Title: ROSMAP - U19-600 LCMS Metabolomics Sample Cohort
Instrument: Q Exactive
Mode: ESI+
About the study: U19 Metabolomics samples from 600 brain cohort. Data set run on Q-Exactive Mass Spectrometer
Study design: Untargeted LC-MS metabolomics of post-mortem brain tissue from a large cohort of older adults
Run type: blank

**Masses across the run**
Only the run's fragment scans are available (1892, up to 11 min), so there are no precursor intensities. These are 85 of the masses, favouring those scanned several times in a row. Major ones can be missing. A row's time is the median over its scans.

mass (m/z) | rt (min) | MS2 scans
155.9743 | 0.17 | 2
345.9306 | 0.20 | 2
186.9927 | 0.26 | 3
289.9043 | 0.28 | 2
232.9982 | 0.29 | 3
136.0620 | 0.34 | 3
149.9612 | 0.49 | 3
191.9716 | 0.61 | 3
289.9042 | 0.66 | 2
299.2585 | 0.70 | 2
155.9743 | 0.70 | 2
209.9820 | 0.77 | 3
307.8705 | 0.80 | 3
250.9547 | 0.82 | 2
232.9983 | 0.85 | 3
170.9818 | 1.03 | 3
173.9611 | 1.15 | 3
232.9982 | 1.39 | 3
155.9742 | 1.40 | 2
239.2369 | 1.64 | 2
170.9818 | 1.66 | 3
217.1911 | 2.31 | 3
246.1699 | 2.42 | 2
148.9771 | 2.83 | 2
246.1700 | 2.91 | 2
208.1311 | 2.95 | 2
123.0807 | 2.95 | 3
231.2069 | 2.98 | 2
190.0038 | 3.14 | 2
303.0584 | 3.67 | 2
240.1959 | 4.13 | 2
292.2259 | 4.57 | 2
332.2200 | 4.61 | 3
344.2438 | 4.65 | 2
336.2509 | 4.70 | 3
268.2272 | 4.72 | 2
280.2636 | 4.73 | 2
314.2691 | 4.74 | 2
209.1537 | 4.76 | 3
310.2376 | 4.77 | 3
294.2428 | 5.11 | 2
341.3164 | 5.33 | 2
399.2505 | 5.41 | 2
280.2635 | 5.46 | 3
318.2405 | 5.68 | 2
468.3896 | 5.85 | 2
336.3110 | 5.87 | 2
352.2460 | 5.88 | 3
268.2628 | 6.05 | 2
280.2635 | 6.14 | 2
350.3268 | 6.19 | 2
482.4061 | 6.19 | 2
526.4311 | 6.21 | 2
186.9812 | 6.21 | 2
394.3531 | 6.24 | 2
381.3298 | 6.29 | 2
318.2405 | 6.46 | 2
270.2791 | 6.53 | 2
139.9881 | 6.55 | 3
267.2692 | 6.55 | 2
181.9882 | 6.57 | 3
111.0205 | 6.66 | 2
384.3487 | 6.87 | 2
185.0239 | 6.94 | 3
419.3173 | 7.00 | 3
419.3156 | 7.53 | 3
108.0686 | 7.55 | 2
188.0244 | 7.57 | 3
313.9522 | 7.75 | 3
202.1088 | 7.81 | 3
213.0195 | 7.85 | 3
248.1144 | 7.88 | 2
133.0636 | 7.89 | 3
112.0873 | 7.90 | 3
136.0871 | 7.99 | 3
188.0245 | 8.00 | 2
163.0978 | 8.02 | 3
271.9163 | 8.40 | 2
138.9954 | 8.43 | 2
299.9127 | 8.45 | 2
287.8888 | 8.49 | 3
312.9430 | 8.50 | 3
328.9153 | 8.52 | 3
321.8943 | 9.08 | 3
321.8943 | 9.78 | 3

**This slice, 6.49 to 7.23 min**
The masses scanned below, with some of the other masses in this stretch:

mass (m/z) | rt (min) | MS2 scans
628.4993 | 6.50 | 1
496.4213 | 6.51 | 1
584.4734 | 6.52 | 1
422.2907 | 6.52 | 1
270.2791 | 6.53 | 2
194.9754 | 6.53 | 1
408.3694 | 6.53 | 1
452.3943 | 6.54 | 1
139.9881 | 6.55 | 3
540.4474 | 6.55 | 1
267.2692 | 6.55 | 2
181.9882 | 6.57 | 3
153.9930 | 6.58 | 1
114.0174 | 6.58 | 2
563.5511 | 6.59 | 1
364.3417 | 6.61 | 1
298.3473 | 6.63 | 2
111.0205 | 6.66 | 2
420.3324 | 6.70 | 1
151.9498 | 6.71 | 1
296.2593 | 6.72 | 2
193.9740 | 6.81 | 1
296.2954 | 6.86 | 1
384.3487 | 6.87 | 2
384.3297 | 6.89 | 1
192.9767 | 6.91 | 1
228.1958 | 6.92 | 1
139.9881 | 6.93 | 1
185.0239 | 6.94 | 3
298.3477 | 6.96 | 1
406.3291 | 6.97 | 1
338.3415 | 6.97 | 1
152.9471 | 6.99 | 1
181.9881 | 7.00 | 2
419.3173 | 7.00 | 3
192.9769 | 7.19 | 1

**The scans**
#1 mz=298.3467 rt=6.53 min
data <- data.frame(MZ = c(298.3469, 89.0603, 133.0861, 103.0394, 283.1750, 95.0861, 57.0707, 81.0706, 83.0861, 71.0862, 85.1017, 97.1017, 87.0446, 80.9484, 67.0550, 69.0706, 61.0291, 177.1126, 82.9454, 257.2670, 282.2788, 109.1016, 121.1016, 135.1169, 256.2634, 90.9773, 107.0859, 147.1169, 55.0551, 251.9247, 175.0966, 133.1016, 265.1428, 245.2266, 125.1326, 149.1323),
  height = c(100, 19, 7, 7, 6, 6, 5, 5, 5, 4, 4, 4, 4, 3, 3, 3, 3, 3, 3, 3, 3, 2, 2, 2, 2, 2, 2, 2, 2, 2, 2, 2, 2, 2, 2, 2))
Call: Tentative composition C20H44N+. This scan alone may not settle the call.

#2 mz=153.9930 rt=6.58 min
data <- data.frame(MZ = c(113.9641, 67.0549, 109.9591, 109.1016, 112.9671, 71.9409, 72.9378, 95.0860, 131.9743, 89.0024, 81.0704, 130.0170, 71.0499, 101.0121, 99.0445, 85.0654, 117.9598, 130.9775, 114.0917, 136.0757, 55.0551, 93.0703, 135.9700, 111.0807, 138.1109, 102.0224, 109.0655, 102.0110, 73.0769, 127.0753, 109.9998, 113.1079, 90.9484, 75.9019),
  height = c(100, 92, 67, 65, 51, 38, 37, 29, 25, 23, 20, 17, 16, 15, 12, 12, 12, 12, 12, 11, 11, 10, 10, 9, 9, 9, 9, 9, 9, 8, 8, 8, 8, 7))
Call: No formula scored well. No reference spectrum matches.

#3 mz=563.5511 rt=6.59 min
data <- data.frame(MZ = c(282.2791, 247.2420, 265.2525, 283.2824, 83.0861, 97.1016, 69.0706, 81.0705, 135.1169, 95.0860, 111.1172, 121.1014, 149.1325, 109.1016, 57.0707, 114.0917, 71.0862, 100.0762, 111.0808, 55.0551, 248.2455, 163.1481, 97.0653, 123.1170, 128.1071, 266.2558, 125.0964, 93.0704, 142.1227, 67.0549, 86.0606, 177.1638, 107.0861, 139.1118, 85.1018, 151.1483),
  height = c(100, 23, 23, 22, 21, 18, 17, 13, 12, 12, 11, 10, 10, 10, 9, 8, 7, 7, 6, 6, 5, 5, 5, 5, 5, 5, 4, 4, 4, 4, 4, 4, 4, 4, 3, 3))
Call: Ion formula C36H71N2O2+; adduct and structure open. Confidence 1.00. Likely class: Fatty Acyls.
Peak assignments:
- 55.0551 C4H7+
- 57.0707 C4H9+
- 67.0549 C5H7+
- 69.0706 C5H9+
- 71.0862 C5H11+
- 81.0705 C6H9+
- 83.0861 C6H11+
- 93.0704 C7H9+
- 95.0860 C7H11+
- 97.0653 C6H9O+
- 97.1016 C7H13+
- 100.0762 C5H10NO+
- 109.1016 C8H13+
- 111.0808 C7H11O+
- 111.1172 C8H15+
- 114.0917 C6H12NO+
- 121.1014 C9H13+
- 123.1170 C9H15+
- 125.0964 C8H13O+
- 128.1071 C7H14NO+
- 135.1169 C10H15+
- 142.1227 C8H16NO+
- 149.1325 C11H17+
- 163.1481 C12H19+
- 247.2420 C18H31+
- 265.2525 C18H33O+
- 282.2791 C18H36NO+

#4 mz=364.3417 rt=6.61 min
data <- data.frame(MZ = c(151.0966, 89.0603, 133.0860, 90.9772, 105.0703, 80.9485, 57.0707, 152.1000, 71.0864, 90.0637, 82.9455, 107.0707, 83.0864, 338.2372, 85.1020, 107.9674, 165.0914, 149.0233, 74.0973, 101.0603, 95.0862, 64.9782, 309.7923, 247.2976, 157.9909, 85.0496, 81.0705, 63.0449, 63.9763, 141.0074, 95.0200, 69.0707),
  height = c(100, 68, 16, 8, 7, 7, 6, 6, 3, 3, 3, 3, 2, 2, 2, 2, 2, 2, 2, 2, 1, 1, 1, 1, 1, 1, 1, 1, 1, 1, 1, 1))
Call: Tentatively 2-[2-(2-tetradecoxyethoxy)ethoxy]ethanol, CCCCCCCCCCCCCCOCCOCCOCCO or a related isomer (C20H42O4, [M+NH4]+). Confidence 0.57. Likely class: Organooxygen compounds.
Peak assignments:
- 57.0707 C4H9+
- 105.0703 C8H9+
- 151.0966 C6H15O4+

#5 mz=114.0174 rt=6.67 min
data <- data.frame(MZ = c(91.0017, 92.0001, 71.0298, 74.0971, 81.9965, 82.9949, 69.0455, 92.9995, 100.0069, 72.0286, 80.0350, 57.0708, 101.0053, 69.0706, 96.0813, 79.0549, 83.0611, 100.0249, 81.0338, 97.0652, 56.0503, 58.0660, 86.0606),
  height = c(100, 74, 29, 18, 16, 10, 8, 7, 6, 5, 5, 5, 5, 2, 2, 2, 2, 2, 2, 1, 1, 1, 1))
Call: No formula scored well. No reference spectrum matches.

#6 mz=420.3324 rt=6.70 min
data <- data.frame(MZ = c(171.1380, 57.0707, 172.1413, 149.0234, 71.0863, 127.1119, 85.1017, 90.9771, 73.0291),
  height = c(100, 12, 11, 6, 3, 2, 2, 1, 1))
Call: Likely Triethylene glycol bis(2-ethylhexanoate), CCCCC(CC)C(=O)OCCOCCOCCOC(=O)C(CC)CCCC (C22H42O6, [M+NH4]+). Confidence 0.76.
Structure candidates for C22H42O6 [M+NH4]+, most likely first:
- 76% Triethylene glycol bis(2-ethylhexanoate), CCCCC(CC)C(=O)OCCOCCOCCOC(=O)C(CC)CCCC
- 24% none of these
Peak assignments:
- 57.0707 C4H9+
- 171.1380 C10H19O2+

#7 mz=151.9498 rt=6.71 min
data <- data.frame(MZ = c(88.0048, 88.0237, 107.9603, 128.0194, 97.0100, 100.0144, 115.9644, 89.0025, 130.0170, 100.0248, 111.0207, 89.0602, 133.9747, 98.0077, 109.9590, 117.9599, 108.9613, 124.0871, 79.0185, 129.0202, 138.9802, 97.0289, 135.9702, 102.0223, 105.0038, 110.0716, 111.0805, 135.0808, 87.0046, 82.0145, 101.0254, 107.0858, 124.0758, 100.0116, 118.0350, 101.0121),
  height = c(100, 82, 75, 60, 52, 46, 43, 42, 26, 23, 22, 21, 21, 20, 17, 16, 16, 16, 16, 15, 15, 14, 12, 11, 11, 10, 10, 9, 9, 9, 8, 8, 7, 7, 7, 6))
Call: Mass differences fit CO2 to 107.9603. No formula scored well. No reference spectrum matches.

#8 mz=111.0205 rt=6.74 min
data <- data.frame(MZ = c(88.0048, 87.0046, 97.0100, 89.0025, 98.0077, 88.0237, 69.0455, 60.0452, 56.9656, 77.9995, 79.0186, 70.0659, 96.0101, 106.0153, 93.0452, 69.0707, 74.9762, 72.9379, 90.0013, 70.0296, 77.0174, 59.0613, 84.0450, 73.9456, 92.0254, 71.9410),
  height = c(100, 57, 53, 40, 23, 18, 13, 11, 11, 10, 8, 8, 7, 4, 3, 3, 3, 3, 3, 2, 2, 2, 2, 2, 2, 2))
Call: No formula scored well. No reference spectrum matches.

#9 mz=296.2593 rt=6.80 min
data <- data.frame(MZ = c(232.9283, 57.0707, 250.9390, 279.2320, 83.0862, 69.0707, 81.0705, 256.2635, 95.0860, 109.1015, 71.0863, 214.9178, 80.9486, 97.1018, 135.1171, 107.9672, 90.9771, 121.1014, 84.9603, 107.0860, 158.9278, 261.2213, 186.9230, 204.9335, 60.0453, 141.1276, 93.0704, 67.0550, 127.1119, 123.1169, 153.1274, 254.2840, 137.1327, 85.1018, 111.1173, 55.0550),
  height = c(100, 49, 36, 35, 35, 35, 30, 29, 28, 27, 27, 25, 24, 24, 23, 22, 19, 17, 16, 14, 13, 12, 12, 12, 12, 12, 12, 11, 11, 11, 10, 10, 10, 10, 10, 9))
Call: Tentative composition C18H34NO2+. Confidence 0.89.
Peak assignments:
- 55.0550 C4H7+
- 57.0707 C4H9+
- 67.0550 C5H7+
- 69.0707 C5H9+
- 71.0863 C5H11+
- 81.0705 C6H9+
- 83.0862 C6H11+
- 85.1018 C6H13+
- 93.0704 C7H9+
- 95.0860 C7H11+
- 97.1018 C7H13+
- 107.0860 C8H11+
- 109.1015 C8H13+
- 111.1173 C8H15+
- 121.1014 C9H13+
- 123.1169 C9H15+
- 127.1119 C8H15O+
- 135.1171 C10H15+
- 137.1327 C10H17+
- 141.1276 C9H17O+
- 153.1274 C10H17O+
- 261.2213 C18H29O+ (H2O + NH3 lost)
- 279.2320 C18H31O2+ (NH3 lost)

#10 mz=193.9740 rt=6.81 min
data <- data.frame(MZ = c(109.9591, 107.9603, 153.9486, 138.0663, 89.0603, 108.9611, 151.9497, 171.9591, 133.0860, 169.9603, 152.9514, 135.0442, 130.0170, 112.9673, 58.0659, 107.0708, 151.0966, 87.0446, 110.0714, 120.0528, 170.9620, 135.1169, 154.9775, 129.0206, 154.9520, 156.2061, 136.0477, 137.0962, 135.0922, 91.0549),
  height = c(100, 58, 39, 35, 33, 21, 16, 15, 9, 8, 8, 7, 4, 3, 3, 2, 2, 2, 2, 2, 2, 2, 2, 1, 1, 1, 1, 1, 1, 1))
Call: No formula scored well. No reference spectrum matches.

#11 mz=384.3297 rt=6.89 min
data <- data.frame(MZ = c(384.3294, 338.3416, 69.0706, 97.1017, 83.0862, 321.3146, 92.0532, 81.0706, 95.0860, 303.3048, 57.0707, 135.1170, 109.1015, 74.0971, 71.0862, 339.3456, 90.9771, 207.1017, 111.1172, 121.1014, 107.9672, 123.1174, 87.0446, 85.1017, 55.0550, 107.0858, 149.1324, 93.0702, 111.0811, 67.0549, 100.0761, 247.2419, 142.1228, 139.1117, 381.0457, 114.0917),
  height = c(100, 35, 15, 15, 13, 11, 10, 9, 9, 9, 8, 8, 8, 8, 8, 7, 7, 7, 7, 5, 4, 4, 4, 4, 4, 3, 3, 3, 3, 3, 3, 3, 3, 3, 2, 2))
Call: Low-mass fragments fit 149.1324 C11H17+, 142.1228 C8H16NO+, 135.1170 C10H15+, 123.1174 C9H15+, 121.1014 C9H13+, 114.0917 C6H12NO+, 111.1172 C8H15+, 111.0811 C7H11O+, 109.1015 C8H13+, 107.0858 C8H11+, 100.0761 C5H10NO+, 97.1017 C7H13+, 95.0860 C7H11+, 93.0702 C7H9+, 87.0446 C4H7O2+, 85.1017 C6H13+, 83.0862 C6H11+, 81.0706 C6H9+, 74.0971 C4H12N+, 71.0862 C5H11+, 69.0706 C5H9+, 67.0549 C5H7+, 57.0707 C4H9+, 55.0550 C4H7+. Tentative formulas, best first: C23H46NOS+ 0.29. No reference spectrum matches.

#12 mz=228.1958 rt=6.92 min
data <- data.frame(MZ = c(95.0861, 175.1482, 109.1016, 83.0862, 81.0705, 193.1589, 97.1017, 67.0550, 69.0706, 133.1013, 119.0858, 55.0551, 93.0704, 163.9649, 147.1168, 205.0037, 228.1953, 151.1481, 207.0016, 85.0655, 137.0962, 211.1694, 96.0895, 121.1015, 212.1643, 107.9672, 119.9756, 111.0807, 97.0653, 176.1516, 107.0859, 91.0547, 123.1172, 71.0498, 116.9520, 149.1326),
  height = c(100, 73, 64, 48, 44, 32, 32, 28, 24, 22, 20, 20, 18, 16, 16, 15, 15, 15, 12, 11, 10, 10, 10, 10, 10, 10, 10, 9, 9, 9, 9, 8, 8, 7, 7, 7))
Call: Ion formula C13H26NO2+; adduct and structure open. Confidence 1.00. Likely class: Fatty Acyls.
Peak assignments:
- 55.0551 C4H7+
- 67.0550 C5H7+
- 69.0706 C5H9+
- 71.0498 C4H7O+
- 81.0705 C6H9+
- 83.0862 C6H11+
- 85.0655 C5H9O+
- 91.0547 C7H7+
- 93.0704 C7H9+
- 95.0861 C7H11+
- 97.0653 C6H9O+
- 97.1017 C7H13+
- 107.0859 C8H11+
- 109.1016 C8H13+
- 111.0807 C7H11O+
- 119.0858 C9H11+
- 121.1015 C9H13+
- 123.1172 C9H15+
- 133.1013 C10H13+
- 147.1168 C11H15+
- 149.1326 C11H17+
- 151.1481 C11H19+ (C2H7NO2 lost)
- 175.1482 C13H19+ (2 H2O + NH3 lost)
- 193.1589 C13H21O+ (H2O + NH3 lost)
- 211.1694 C13H23O2+ (NH3 lost)
- 212.1643 C12H22NO2+ (CH4 lost)
- 228.1953 C13H26NO2+ precursor

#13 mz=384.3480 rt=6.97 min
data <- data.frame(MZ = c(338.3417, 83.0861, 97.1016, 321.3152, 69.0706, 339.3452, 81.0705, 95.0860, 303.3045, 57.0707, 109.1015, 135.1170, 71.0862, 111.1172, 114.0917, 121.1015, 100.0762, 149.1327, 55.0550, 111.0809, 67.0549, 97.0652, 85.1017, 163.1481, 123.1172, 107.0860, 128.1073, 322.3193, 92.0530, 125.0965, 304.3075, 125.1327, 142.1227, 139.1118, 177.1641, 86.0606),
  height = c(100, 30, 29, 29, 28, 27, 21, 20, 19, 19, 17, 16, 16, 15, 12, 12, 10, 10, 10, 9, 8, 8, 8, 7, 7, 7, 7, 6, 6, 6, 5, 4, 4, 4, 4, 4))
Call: C23H46NO3+; most likely C23H45NO3 as [M+H]+. No structure assigned. Confidence 0.94.
Structure candidates for C23H45NO3 [M+H]+, most likely first:
- 14% 23-amino-23-oxotricosanoic acid, NC(=O)CCCCCCCCCCCCCCCCCCCCCC(=O)O
- 86% none of these
Peak assignments:
- 55.0550 C4H7+
- 57.0707 C4H9+
- 67.0549 C5H7+
- 69.0706 C5H9+
- 71.0862 C5H11+
- 81.0705 C6H9+
- 83.0861 C6H11+
- 85.1017 C6H13+
- 95.0860 C7H11+
- 97.0652 C6H9O+
- 97.1016 C7H13+
- 100.0762 C5H10NO+
- 107.0860 C8H11+
- 109.1015 C8H13+
- 111.0809 C7H11O+
- 111.1172 C8H15+
- 114.0917 C6H12NO+
- 121.1015 C9H13+
- 123.1172 C9H15+
- 125.0965 C8H13O+
- 125.1327 C9H17+
- 128.1073 C7H14NO+
- 135.1170 C10H15+
- 139.1118 C9H15O+
- 142.1227 C8H16NO+
- 149.1327 C11H17+
- 163.1481 C12H19+
- 303.3045 C22H39+
- 321.3152 C22H41O+ (CH5NO2 lost)
- 338.3417 C22H44NO+ (CH2O2 lost)

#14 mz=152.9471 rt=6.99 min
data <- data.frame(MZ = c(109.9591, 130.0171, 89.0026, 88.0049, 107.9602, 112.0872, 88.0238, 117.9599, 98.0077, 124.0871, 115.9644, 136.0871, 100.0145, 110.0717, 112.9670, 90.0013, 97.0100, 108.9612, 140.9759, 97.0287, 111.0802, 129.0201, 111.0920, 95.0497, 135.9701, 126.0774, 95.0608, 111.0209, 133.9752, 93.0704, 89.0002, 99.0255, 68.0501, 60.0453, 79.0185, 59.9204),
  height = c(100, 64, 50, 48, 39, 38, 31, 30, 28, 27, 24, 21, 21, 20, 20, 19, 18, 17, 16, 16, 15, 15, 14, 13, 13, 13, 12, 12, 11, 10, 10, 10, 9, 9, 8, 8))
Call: No formula scored well. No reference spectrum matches.

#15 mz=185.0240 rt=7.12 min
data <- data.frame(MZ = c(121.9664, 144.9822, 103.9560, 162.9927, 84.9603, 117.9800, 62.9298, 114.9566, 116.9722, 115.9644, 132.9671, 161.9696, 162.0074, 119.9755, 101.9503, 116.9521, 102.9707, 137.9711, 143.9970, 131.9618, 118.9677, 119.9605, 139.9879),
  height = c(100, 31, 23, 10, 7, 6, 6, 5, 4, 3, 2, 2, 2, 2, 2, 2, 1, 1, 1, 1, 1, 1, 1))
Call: Reads as inorganic or metal-containing ion. Confidence 0.80.

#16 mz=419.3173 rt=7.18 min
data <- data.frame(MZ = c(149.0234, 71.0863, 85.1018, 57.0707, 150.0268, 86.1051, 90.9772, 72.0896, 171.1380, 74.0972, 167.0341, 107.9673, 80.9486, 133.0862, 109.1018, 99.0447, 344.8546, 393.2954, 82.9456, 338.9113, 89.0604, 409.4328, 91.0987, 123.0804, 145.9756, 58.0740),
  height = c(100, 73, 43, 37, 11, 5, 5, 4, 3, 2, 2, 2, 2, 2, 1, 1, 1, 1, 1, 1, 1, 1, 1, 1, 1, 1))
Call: Low-mass fragments fit 85.1018 C6H13+, 71.0863 C5H11+. Tentative formulas, best first: C26H43O4+ 0.41. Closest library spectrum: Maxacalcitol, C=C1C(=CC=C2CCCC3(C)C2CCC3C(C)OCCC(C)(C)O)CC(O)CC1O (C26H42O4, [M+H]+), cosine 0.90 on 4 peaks; too weak to name it.

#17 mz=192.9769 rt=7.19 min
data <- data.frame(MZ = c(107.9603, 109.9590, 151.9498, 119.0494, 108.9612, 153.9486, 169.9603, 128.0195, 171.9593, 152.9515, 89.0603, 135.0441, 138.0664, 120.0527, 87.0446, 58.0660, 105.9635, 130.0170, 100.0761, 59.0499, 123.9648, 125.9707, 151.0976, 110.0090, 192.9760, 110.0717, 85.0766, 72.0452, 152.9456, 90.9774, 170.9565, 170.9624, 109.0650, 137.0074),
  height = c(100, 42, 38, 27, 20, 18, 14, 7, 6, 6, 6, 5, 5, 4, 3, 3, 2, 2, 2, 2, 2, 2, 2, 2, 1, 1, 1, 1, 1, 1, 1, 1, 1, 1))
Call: Reads as inorganic or metal-containing ion. Confidence 0.80.

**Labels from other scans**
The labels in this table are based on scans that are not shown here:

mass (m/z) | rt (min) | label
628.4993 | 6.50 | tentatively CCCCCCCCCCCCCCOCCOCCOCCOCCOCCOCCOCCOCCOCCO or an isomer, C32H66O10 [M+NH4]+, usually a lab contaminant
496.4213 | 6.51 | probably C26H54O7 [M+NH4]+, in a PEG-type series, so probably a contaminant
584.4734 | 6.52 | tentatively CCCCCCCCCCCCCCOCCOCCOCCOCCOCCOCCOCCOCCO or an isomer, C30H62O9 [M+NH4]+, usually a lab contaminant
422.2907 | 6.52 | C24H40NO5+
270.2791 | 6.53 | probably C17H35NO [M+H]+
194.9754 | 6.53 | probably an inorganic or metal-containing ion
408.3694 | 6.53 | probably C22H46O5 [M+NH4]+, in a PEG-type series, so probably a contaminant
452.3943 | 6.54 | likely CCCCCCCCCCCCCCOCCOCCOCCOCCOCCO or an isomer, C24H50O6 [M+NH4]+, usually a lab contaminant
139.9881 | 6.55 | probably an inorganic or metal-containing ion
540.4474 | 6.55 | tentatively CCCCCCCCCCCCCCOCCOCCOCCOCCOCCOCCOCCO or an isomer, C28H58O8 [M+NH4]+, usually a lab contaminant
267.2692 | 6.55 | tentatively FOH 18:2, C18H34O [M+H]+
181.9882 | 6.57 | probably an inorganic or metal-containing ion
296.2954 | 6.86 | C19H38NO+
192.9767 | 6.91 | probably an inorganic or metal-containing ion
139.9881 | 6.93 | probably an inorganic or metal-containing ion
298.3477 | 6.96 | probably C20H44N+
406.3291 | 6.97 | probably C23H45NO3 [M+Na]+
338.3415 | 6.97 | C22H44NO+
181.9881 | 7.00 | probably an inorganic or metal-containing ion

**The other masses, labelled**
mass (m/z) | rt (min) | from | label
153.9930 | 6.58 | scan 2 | no label
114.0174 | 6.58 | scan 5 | no label
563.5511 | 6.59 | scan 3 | C36H71N2O2+
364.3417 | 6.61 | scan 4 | tentatively 2-[2-(2-tetradecoxyethoxy)ethoxy]ethanol or an isomer, C20H42O4 [M+NH4]+, usually a lab contaminant
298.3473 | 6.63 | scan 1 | tentatively C20H44N+
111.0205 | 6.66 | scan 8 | no label
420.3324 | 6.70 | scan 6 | likely Triethylene glycol bis(2-ethylhexanoate), C22H42O6 [M+NH4]+, usually a lab contaminant
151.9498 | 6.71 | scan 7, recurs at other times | no label (perhaps background, or a peak's tail)
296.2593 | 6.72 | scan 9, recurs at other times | tentatively C18H34NO2+ (perhaps background, or a peak's tail)
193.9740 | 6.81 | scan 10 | no label
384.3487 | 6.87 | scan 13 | probably C23H45NO3 [M+H]+
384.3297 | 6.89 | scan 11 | no label
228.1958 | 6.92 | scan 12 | C13H26NO2+
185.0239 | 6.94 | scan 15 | probably an inorganic or metal-containing ion
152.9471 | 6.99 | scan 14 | no label
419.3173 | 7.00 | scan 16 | no label
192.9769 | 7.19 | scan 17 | probably an inorganic or metal-containing ion